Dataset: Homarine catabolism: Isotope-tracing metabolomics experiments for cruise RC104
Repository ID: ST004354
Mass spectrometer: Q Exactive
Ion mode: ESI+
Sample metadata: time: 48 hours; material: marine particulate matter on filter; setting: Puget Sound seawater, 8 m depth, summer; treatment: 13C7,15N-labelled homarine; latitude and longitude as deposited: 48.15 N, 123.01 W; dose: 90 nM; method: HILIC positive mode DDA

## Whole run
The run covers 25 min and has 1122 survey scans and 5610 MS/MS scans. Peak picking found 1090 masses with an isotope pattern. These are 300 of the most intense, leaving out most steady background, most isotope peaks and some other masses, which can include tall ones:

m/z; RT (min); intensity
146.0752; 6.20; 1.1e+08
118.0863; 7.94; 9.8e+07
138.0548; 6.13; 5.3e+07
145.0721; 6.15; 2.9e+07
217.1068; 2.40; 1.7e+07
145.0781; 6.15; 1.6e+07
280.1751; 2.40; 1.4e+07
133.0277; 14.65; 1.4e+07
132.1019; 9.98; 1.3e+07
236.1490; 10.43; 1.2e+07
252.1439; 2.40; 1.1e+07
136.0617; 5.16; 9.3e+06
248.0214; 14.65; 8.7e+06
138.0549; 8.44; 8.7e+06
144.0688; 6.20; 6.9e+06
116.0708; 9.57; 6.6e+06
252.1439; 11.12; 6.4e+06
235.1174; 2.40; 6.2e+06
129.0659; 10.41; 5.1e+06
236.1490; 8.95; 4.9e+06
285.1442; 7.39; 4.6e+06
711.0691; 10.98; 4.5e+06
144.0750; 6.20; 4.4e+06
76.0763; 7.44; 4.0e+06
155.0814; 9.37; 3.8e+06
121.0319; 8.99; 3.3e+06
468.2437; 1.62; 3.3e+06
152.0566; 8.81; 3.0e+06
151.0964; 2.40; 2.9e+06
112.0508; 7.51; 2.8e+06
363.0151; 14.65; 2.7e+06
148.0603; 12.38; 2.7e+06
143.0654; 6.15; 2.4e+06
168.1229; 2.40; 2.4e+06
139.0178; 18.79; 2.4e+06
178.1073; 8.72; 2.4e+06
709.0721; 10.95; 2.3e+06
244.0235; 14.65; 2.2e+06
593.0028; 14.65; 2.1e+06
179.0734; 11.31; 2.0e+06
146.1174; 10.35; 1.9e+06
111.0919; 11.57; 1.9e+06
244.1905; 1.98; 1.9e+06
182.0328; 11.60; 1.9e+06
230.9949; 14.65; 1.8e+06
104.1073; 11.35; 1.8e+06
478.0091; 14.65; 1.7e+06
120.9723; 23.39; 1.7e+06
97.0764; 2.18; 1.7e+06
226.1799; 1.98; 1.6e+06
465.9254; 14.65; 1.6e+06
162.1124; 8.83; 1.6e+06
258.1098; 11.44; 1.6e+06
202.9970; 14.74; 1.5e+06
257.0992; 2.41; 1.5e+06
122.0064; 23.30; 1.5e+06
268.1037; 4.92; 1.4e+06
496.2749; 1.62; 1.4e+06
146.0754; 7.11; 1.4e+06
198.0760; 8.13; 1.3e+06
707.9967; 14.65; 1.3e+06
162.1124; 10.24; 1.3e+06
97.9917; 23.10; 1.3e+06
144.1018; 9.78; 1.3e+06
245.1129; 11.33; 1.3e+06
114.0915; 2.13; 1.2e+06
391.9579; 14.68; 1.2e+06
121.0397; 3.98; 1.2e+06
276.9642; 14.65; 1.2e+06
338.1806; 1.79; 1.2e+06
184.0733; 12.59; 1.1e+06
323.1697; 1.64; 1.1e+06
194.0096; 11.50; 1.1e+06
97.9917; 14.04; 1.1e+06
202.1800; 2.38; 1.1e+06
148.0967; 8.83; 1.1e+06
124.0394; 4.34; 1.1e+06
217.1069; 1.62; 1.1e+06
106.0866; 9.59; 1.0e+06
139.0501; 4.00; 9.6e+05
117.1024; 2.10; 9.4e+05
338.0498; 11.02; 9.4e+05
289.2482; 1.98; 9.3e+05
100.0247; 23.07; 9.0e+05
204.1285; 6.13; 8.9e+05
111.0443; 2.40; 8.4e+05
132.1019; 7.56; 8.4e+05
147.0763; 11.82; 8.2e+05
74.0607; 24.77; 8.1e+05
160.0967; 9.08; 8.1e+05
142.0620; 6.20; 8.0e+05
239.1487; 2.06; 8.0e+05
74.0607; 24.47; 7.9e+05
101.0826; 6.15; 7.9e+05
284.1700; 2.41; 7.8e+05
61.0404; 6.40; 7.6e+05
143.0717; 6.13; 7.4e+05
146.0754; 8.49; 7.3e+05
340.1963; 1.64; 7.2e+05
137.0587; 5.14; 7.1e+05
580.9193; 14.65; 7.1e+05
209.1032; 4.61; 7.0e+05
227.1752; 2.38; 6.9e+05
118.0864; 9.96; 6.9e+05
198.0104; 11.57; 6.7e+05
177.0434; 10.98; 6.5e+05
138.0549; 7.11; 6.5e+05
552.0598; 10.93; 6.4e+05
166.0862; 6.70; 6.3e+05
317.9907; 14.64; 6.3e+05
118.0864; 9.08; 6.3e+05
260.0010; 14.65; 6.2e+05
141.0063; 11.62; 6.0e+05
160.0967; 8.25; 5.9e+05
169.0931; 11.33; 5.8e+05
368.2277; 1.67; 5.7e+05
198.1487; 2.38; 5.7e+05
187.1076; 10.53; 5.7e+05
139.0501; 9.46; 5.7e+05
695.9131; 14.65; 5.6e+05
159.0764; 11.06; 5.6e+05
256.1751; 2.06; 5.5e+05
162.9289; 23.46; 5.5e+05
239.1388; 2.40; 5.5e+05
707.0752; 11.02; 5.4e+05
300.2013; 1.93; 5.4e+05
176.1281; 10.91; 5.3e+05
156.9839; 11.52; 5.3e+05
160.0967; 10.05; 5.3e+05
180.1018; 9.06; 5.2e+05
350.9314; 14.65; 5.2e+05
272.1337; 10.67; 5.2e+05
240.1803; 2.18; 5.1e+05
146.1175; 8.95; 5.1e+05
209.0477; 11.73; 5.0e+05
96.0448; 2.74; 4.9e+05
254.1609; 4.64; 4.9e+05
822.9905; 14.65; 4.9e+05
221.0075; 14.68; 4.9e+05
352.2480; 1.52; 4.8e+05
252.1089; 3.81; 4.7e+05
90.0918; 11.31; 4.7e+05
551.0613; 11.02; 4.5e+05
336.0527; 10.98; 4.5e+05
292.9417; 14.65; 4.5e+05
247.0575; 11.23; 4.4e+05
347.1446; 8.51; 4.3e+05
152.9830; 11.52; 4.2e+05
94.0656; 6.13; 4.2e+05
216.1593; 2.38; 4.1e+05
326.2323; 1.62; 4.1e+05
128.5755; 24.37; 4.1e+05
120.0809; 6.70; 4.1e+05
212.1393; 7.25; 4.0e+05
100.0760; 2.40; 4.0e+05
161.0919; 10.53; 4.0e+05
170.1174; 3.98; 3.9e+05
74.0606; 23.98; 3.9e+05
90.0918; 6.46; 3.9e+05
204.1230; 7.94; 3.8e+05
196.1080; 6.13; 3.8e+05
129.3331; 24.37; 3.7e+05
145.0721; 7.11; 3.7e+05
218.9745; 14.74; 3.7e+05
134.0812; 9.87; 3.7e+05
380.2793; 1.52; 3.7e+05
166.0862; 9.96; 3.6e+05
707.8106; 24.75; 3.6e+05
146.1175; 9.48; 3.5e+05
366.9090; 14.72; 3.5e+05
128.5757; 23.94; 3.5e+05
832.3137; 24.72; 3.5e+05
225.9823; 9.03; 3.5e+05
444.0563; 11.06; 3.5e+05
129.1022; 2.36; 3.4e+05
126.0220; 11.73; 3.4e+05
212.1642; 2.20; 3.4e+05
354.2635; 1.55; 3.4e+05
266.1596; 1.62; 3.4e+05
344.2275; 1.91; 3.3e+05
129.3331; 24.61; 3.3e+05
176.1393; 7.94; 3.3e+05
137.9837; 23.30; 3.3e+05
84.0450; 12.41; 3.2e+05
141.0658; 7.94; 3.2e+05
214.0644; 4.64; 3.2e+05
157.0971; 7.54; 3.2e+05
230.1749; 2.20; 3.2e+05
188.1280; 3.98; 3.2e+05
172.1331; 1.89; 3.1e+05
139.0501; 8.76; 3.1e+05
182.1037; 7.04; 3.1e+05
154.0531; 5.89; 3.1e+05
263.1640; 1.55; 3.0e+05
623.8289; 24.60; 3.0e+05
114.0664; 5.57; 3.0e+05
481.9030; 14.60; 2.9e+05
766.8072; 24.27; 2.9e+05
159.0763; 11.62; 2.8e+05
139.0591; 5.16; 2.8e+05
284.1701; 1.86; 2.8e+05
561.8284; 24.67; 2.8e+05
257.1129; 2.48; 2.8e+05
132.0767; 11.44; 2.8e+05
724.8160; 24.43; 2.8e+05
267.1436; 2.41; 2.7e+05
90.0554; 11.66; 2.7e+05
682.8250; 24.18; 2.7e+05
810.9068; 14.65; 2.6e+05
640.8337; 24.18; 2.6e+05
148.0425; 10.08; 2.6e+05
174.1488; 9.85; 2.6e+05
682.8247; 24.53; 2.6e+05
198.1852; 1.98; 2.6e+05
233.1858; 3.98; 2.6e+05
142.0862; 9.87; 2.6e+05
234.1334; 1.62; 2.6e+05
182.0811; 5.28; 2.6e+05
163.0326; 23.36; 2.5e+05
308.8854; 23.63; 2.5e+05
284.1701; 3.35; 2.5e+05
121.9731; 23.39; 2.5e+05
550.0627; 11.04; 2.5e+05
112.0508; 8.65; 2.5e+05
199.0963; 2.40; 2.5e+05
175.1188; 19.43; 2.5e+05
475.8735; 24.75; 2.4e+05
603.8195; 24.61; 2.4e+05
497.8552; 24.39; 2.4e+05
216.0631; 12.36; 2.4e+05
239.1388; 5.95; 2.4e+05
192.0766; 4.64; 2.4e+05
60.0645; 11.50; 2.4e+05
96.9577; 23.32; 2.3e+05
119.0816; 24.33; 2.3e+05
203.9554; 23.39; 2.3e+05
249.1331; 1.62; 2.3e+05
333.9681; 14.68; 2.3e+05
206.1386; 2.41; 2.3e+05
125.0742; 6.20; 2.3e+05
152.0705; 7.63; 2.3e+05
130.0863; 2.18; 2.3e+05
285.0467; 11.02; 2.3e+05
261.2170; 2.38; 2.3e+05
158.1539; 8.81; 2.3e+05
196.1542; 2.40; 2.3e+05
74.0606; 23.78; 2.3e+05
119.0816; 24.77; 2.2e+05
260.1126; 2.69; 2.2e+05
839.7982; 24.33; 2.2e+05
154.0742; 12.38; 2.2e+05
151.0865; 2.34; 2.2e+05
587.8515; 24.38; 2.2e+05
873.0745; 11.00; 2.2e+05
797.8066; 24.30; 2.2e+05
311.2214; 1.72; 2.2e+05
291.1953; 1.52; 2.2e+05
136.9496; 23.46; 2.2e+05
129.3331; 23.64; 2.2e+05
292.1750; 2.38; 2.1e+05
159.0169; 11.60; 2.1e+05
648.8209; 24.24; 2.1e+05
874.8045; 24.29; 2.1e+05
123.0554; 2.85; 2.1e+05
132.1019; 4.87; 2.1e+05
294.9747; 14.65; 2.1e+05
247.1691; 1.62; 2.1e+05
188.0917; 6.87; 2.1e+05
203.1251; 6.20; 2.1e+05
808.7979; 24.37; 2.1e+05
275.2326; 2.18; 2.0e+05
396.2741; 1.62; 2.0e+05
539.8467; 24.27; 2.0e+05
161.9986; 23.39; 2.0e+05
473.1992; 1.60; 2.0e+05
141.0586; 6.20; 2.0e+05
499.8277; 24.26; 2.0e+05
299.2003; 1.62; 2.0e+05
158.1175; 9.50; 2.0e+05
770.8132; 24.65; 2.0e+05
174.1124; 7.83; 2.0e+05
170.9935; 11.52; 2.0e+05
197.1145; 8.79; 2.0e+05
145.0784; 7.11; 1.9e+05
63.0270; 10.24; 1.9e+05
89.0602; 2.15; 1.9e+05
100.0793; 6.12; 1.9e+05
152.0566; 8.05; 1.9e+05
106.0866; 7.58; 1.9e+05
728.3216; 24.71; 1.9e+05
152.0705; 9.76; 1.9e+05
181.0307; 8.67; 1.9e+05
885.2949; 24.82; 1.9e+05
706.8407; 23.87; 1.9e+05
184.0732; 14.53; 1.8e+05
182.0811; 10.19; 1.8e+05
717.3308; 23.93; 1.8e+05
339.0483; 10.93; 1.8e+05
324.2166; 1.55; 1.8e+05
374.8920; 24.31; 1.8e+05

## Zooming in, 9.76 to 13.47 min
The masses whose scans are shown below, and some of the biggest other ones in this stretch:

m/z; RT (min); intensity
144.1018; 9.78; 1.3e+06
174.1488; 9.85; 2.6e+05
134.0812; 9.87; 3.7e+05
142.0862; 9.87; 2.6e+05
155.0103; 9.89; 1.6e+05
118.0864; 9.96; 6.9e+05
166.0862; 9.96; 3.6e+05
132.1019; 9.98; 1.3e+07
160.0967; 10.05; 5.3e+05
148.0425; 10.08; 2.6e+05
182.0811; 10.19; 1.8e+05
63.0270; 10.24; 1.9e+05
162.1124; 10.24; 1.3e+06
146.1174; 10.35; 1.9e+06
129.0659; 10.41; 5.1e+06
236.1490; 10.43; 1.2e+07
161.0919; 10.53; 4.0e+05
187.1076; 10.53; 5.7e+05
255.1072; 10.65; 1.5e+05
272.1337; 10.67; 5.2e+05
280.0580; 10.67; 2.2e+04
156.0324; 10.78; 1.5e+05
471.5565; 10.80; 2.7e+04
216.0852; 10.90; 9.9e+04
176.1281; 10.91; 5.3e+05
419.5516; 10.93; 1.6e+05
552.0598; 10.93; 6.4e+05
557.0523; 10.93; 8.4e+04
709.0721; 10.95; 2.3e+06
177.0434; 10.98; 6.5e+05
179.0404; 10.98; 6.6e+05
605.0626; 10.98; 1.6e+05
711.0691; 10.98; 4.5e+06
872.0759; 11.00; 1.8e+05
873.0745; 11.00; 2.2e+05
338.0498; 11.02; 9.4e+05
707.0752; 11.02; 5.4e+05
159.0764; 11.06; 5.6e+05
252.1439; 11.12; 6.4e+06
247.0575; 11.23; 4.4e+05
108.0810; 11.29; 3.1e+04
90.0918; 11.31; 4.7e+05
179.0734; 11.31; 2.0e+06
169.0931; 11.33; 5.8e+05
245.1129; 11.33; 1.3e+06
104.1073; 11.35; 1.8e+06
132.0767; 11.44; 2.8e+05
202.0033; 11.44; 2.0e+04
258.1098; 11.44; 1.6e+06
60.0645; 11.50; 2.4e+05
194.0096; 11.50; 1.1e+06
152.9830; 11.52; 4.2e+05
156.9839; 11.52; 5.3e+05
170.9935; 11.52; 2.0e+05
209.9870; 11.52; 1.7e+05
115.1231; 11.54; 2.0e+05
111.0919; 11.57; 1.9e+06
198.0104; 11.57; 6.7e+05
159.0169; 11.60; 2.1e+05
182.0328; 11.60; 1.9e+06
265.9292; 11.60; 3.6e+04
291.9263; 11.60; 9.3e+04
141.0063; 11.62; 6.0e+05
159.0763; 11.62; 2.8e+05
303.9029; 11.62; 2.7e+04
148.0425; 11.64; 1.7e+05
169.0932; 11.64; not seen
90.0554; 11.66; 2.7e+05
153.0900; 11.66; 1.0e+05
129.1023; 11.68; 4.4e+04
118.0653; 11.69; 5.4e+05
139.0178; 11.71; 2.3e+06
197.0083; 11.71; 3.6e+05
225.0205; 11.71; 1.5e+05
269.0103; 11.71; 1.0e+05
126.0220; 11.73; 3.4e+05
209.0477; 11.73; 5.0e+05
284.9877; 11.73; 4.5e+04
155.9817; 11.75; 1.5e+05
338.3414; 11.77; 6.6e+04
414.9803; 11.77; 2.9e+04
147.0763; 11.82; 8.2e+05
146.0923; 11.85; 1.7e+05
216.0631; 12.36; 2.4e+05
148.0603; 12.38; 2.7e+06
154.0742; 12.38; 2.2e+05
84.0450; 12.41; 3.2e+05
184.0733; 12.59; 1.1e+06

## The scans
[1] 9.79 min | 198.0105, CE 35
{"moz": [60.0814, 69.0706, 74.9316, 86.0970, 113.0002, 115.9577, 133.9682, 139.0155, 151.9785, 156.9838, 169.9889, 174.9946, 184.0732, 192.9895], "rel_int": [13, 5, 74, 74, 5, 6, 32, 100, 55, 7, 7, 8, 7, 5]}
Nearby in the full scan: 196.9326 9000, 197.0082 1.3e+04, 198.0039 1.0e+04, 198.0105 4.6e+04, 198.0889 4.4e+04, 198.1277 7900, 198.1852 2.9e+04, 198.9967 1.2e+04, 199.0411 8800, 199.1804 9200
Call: Likely inorganic or metal-containing ion. This scan alone may not settle the call. The spectrum may be mixed.

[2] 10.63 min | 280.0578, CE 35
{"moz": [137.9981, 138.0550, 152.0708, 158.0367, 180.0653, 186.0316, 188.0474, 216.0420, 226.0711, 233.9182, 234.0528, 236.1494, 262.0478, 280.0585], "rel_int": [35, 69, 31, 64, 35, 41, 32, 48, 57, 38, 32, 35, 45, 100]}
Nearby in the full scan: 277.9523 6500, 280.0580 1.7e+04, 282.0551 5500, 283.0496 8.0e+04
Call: Ion formula probably C11H15KNO5+. This ion alone may not settle the call.
Fragment ions: 280.0585 C11H15KNO5+ (precursor); 262.0478 C11H13KNO4+ (H2O lost); 234.0528 C10H13KNO3+ (CH2O2 lost); 226.0711 C10H12NO5+ (CH3K lost); 216.0420 C10H11KNO2+ (CH2O2 + H2O lost); 188.0474 C9H11KNO+ (C2H4O4 lost); 186.0316 C9H9KNO+ (C2H6O4 lost); 180.0653 C9H10NO3+ (C2H5KO2 lost); 158.0367 C8H9KN+; 152.0708 C8H10NO2+; 138.0550 C7H8NO2+

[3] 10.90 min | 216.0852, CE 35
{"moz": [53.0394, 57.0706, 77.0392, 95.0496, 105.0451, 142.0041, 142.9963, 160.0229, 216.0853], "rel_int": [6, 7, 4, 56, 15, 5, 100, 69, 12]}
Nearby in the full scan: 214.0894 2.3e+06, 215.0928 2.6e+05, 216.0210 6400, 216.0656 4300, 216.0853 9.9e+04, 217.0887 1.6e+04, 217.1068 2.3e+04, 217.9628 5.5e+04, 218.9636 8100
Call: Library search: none. Formula: undetermined. Mass differences fit C4H8 to 160.0229. Fragments with one fitting formula: 105.0451 C6H5N2+, 95.0496 C6H7O+.

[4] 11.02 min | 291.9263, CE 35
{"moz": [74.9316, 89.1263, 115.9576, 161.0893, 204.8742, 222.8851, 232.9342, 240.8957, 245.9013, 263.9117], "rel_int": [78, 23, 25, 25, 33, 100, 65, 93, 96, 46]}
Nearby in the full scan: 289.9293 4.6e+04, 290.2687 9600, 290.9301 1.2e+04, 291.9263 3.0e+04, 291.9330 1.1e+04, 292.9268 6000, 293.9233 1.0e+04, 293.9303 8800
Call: Likely inorganic or metal-containing ion.

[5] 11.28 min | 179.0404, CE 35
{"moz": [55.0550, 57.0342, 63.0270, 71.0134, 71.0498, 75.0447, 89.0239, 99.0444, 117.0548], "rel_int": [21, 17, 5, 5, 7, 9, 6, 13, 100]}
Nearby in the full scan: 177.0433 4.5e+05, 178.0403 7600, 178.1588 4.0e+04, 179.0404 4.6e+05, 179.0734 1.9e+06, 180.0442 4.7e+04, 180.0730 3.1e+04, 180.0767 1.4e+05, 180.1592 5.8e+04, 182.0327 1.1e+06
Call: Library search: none. Formula: undetermined. The spectrum may be mixed.

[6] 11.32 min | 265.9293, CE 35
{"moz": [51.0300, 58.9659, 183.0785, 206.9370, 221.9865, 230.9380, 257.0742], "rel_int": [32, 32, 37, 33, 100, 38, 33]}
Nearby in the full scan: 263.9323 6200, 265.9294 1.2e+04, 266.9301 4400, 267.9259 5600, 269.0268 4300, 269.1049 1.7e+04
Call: Likely inorganic or metal-containing ion.

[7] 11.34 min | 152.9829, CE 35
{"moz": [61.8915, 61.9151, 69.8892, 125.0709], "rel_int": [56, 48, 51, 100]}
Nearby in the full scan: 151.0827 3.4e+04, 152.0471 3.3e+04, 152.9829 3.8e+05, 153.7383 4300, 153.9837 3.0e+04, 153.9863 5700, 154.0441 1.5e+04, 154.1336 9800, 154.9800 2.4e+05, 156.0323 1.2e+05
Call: Likely inorganic or metal-containing ion.

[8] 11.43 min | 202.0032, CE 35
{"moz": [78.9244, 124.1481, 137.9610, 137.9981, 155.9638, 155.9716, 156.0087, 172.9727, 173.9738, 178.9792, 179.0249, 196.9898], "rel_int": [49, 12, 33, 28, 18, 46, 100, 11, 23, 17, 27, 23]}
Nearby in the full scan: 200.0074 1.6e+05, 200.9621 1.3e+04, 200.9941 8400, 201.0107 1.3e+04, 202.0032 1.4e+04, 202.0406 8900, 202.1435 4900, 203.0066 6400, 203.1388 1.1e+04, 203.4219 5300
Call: Likely inorganic or metal-containing ion. The spectrum may be mixed.

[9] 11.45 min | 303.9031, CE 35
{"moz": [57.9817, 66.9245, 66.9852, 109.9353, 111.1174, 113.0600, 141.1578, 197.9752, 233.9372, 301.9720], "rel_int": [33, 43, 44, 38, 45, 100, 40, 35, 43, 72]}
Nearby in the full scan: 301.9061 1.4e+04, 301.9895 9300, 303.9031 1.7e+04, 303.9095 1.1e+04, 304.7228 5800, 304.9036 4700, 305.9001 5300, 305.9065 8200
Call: Likely inorganic or metal-containing ion.

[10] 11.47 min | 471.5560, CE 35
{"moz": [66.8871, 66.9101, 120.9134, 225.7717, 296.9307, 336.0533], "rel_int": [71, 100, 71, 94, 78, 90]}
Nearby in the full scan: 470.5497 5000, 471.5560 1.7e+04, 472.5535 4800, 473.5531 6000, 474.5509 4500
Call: Likely inorganic or metal-containing ion.

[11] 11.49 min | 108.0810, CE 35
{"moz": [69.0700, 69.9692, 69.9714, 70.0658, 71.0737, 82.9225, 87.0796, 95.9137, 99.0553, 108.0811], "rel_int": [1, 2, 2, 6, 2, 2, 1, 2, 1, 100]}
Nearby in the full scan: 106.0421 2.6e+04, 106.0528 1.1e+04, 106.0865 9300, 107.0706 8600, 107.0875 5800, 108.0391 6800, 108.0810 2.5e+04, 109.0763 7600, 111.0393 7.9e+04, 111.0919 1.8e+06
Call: Ion formula probably C7H10N+. This scan alone may not settle the call.

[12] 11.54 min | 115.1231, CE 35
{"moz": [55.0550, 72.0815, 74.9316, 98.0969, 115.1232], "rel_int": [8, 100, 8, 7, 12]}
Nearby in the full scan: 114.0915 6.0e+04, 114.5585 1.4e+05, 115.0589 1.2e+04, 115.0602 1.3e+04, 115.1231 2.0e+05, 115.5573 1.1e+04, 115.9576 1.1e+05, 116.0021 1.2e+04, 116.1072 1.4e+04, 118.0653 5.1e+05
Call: C6H15N2+; most likely C6H14N2 as [M+H]+. No structure assigned.
Candidates for C6H14N2 [M+H]+, with the chance of each: 2,4,5-trimethylimidazolidine, CC1NC(C)C(C)N1: 0.05; 2-methyl-1,3-diazepane, CC1NCCCCN1: 0.04; N'-ethenylbutane-1,4-diamine, C=CNCCCCN: 0.04; 2-(aziridin-1-yl)-2-methylpropan-1-amine, CC(C)(CN)N1CC1: 0.03; none of these: 0.84
Fragment ions: 115.1232 C6H15N2+ (precursor); 98.0969 C6H12N+ (NH3 lost); 72.0815 C4H10N+ (C2H5N lost); 55.0550 C4H7+ (C2H8N2 lost)

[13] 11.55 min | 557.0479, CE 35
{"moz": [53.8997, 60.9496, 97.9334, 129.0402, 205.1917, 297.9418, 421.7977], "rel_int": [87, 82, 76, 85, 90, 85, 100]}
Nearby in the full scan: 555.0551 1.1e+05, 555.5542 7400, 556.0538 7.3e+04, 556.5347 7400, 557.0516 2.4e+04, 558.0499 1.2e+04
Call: Likely inorganic or metal-containing ion.

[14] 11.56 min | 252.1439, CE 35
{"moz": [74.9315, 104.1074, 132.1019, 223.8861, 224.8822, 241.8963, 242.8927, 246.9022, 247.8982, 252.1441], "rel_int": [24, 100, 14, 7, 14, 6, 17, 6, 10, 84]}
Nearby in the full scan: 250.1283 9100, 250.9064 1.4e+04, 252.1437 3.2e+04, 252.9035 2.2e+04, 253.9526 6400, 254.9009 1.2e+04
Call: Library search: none. Tentative formulas, best first: C10H22NO6+ 0.35. Fragments with one fitting formula: 132.1019 C6H14NO2+, 104.1074 C5H14NO+.

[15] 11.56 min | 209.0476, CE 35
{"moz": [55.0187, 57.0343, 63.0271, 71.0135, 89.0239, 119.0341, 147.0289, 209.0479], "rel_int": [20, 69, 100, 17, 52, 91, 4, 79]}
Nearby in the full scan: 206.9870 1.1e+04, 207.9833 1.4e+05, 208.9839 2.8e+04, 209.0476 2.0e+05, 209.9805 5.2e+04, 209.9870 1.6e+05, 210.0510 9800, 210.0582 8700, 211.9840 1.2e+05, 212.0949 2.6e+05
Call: Ion formula probably C7H13O5S+.
Candidates for C7H13O5S [M]+, with the chance of each: C[S+](C)CC(C(=O)O)C(O)C(=O)O (in silico): 0.09; C[S+](C)CC(O)C(O)C(=O)C(=O)O (in silico): 0.07; none of these: 0.84
Fragment ions: 209.0479 C7H13O5S+ (precursor); 147.0289 C5H7O5+ (C2H6S lost); 119.0341 C4H7O4+ (C3H6OS lost); 89.0239 C3H5O3+; 71.0135 C3H3O2+; 63.0271 C2H7S+; 57.0343 C3H5O+; 55.0187 C3H3O+

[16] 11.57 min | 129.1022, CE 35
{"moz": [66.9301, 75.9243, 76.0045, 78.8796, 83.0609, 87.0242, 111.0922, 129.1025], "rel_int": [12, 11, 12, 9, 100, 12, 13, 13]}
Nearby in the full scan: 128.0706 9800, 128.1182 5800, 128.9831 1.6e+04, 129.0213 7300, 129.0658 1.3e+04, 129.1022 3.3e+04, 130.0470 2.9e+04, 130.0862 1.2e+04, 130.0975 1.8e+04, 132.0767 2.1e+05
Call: C6H13N2O+; most likely C6H12N2O as [M+H]+. No structure assigned. The spectrum may be mixed.
Fragment ions: 129.1025 C6H13N2O+ (precursor); 111.0922 C6H11N2+ (H2O lost); 83.0609 C4H7N2+ (C2H6O lost)

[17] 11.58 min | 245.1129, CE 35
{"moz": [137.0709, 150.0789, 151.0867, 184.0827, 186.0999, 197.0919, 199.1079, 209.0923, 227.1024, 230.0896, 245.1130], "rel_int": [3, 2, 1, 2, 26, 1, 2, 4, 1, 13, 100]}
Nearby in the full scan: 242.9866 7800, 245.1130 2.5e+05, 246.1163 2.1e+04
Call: [M+H]+ of C10H16N2O5, probably Palythine, COC1=C(NCC(=O)O)CC(O)(CO)CC1=N.
Candidates for C10H16N2O5 [M+H]+, with the chance of each: Palythine, COC1=C(NCC(=O)O)CC(O)(CO)CC1=N: 0.79; none of these: 0.21
Fragment ions: 245.1130 C10H17N2O5+ (precursor); 230.0896 C9H14N2O5+•; 227.1024 C10H15N2O4+ (H2O lost); 209.0923 C10H13N2O3+ (2 H2O lost); 199.1079 C9H15N2O3+ (CH2O2 lost); 197.0919 C9H13N2O3+ (CH4O2 lost); 151.0867 C8H11N2O+ (C2H6O4 lost); 137.0709 C7H9N2O+

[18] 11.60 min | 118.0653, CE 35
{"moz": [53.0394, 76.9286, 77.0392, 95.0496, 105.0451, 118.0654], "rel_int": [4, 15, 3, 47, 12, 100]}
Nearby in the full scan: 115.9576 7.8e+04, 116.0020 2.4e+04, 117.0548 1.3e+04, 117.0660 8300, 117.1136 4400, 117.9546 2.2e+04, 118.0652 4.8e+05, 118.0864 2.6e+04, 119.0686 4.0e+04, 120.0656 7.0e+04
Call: Ion formula probably C8H8N+.

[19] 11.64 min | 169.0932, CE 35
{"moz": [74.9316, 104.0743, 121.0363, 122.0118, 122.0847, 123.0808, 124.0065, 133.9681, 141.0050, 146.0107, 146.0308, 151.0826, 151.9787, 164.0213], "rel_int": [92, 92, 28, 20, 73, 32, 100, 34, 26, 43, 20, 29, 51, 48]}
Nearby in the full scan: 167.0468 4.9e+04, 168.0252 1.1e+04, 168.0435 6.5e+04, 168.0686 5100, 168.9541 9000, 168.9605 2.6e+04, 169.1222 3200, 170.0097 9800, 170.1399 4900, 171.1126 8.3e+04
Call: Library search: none. Formula: undetermined. Mass differences fit H2O to 151.0826.

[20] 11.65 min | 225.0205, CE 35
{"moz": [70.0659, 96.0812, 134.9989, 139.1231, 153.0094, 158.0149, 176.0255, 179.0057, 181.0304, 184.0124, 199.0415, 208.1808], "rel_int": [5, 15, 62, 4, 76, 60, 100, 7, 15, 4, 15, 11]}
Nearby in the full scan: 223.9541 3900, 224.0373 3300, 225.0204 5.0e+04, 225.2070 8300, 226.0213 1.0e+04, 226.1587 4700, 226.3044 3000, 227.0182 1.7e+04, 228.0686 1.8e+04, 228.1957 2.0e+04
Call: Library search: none. Formula: undetermined. Mass differences fit CO2 to 181.0304.

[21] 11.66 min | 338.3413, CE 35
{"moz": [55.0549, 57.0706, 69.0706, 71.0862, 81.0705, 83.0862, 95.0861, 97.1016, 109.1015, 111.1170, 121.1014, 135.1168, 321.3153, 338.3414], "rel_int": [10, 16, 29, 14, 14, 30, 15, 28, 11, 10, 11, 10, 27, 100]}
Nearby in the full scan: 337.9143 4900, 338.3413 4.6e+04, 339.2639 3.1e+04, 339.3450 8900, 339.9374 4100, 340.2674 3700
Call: C22H44NO+; most likely C22H43NO as [M+H]+. No structure assigned.
Fragment ions: 338.3414 C22H44NO+ (precursor); 321.3153 C22H41O+ (NH3 lost); 135.1168 C10H15+; 121.1014 C9H13+; 111.1170 C8H15+; 109.1015 C8H13+; 97.1016 C7H13+; 95.0861 C7H11+; 83.0862 C6H11+; 81.0705 C6H9+; 71.0862 C5H11+; 69.0706 C5H9+; 57.0706 C4H9+; 55.0549 C4H7+

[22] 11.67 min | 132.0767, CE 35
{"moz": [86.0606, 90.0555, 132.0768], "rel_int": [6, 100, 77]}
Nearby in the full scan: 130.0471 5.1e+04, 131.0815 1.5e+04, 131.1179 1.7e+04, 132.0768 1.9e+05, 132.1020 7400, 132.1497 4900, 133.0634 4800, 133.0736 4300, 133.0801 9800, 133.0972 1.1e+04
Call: [M+H]+ of C4H9N3O2, probably Creatine, CN(CC(=O)O)C(=N)N.
Candidates for C4H9N3O2 [M+H]+, with the chance of each: Creatine, CN(CC(=O)O)C(=N)N: 0.88; none of these: 0.12
Fragment ions: 132.0768 C4H10N3O2+ (precursor); 90.0555 C3H8NO2+ (CH2N2 lost)

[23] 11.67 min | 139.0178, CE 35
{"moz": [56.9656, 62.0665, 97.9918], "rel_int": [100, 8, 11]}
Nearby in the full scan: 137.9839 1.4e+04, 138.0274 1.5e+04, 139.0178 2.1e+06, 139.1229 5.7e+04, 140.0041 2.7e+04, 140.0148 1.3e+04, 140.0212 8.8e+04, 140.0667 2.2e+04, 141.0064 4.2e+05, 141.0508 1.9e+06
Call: Likely inorganic or metal-containing ion. This scan alone may not settle the call.

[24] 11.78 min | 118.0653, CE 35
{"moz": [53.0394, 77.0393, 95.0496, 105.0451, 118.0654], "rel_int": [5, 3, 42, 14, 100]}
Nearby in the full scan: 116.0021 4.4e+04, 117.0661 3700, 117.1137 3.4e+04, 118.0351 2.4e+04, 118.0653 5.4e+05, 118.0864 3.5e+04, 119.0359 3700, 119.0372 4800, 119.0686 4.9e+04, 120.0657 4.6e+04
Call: Ion formula probably C8H8N+.

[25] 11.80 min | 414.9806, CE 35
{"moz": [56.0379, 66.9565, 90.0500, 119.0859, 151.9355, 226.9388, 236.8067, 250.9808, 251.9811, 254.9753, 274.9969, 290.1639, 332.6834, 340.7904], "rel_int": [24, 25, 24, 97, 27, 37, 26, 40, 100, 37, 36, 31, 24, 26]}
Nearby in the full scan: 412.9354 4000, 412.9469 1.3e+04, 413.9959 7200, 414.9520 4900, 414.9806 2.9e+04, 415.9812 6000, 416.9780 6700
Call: Likely inorganic or metal-containing ion.

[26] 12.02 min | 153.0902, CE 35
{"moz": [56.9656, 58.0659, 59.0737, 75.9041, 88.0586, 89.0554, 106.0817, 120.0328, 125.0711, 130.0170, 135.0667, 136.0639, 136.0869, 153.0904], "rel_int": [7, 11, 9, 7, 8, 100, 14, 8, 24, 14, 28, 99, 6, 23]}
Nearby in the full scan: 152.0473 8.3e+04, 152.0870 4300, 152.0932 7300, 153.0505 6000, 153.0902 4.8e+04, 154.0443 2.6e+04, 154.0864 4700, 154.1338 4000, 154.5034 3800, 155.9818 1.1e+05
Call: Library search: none. Formula: undetermined. Mass differences fit NH3 to 136.0639. Fragments with one fitting formula: 136.0869 C7H10N3+, 125.0711 C6H9N2O+.

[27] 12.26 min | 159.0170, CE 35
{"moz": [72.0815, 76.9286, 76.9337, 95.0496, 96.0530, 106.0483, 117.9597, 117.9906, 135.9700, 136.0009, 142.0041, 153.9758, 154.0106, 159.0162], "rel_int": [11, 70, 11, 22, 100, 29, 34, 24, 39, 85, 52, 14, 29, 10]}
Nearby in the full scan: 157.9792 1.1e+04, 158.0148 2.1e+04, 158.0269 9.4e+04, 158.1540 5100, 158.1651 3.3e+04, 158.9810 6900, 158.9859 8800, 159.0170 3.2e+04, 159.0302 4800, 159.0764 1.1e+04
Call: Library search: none. Formula: undetermined. The spectrum may be mixed.

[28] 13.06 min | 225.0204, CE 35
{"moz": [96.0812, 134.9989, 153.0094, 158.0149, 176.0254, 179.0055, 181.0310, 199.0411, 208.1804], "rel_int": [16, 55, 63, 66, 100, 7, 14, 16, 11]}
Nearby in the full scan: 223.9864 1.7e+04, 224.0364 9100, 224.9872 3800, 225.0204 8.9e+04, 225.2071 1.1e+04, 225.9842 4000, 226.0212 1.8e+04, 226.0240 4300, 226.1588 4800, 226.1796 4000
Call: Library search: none. Formula: undetermined. Mass differences fit CO2 to 181.0310.

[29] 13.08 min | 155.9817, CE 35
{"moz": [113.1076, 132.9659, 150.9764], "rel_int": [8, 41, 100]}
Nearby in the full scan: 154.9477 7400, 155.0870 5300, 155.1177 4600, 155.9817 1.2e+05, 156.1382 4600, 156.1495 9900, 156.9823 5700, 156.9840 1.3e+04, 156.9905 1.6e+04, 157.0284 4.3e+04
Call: Likely inorganic or metal-containing ion.

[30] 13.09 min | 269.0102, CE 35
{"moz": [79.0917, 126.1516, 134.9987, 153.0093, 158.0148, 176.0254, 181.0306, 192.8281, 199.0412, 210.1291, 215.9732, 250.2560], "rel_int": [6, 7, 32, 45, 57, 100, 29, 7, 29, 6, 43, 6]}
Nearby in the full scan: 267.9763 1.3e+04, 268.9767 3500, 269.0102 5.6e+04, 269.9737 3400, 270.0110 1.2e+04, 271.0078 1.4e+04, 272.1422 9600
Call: Likely metal adduct ion.

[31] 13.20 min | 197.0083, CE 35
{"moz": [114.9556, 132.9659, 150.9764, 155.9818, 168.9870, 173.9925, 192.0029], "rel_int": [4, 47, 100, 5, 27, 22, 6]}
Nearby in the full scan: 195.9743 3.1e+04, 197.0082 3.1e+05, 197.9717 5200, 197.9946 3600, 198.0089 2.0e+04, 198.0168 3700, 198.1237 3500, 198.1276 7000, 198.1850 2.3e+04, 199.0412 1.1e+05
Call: Likely inorganic or metal-containing ion.

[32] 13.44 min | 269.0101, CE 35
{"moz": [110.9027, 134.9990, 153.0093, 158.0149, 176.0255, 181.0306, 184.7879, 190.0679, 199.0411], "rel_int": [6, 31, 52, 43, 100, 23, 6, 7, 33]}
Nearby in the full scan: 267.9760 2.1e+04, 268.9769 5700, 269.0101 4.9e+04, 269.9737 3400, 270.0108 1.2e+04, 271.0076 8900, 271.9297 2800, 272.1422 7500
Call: Likely metal adduct ion.

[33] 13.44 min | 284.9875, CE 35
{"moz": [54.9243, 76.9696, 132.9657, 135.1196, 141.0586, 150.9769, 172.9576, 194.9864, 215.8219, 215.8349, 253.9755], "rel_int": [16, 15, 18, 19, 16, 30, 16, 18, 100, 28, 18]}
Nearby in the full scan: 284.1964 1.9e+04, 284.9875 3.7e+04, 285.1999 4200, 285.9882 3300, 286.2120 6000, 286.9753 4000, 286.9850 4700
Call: Likely inorganic or metal-containing ion.

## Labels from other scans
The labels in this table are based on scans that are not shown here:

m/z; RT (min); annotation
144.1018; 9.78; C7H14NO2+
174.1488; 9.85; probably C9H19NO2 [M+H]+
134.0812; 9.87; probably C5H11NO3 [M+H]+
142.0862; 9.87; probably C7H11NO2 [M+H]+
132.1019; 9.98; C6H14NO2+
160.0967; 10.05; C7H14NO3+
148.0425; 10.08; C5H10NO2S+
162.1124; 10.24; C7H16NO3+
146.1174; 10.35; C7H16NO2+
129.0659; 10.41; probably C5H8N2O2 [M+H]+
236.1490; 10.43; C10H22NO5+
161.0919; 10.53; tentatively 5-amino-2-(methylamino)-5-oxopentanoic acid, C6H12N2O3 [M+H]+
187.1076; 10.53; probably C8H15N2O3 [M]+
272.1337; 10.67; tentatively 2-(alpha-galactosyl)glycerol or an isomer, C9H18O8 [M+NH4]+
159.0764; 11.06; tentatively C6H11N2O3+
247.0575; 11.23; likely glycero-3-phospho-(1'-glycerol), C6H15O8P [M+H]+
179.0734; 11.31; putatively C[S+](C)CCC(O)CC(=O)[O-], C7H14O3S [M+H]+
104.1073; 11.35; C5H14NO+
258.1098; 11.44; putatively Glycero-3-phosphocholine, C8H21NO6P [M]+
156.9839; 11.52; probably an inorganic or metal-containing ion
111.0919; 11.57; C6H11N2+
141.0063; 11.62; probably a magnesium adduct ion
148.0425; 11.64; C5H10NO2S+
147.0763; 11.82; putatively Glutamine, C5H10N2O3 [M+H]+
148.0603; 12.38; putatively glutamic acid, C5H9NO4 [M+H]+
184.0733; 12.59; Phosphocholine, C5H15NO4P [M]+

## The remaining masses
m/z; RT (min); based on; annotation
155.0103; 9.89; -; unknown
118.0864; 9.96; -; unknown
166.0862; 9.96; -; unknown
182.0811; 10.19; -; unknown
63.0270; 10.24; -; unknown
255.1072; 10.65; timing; probably [M+H]+ of the molecule that gives 272.1337 (tentatively 2-(alpha-galactosyl)glycerol or an isomer)
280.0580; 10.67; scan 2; tentatively C11H15KNO5+
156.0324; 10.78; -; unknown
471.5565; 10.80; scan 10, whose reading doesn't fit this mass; unknown
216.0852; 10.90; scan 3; unknown
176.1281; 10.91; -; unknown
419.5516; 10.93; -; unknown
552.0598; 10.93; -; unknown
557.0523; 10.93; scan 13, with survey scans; probably an isotope peak of 556.0538
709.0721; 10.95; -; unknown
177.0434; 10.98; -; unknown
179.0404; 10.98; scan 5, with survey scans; probably an isotope peak of 177.0434
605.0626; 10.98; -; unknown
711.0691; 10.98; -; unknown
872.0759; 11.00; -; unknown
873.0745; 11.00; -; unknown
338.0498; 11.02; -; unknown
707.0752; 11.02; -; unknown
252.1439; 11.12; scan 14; unknown
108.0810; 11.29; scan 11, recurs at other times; tentatively C7H10N+ (perhaps background, or a peak's tail)
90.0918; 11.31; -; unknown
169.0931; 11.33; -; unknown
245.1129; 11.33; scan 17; likely Palythine, C10H16N2O5 [M+H]+
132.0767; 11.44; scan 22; likely Creatine, C4H9N3O2 [M+H]+
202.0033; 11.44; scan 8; probably an inorganic or metal-containing ion
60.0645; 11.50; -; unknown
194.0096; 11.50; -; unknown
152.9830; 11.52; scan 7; probably an inorganic or metal-containing ion
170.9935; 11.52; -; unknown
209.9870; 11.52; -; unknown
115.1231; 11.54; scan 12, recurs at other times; probably C6H14N2 [M+H]+ (perhaps background, or a peak's tail)
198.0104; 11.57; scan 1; probably an inorganic or metal-containing ion
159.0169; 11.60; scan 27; unknown
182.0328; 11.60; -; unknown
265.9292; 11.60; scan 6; probably an inorganic or metal-containing ion
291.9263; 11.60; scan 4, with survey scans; probably an isotope peak of 289.9291
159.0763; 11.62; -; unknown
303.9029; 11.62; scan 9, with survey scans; probably an isotope peak of 301.9058
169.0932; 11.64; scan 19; unknown
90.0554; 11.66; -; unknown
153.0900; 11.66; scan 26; unknown
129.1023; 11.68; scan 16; probably C6H12N2O [M+H]+ (the spectrum may be mixed)
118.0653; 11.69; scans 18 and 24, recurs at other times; tentatively C8H8N+ (perhaps background, or a peak's tail)
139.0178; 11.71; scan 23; probably an inorganic or metal-containing ion
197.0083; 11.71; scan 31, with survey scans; probably an isotope peak of 194.0096
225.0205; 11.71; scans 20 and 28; unknown
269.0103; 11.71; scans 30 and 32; probably a metal adduct ion
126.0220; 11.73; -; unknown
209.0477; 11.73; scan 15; tentatively C7H13O5S+
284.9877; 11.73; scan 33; probably an inorganic or metal-containing ion
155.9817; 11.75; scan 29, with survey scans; probably an isotope peak of 152.9830
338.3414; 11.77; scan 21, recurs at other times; probably C22H43NO [M+H]+ (perhaps background, or a peak's tail)
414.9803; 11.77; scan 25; probably an inorganic or metal-containing ion
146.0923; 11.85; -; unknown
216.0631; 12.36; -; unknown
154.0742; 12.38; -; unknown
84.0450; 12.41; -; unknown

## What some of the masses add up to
- At 10.67 min, 2 masses probably come from one molecule, tentatively 2-(alpha-galactosyl)glycerol or an isomer (C9H18O8): 272.1337 [M+NH4]+ and 255.1072 [M+H]+.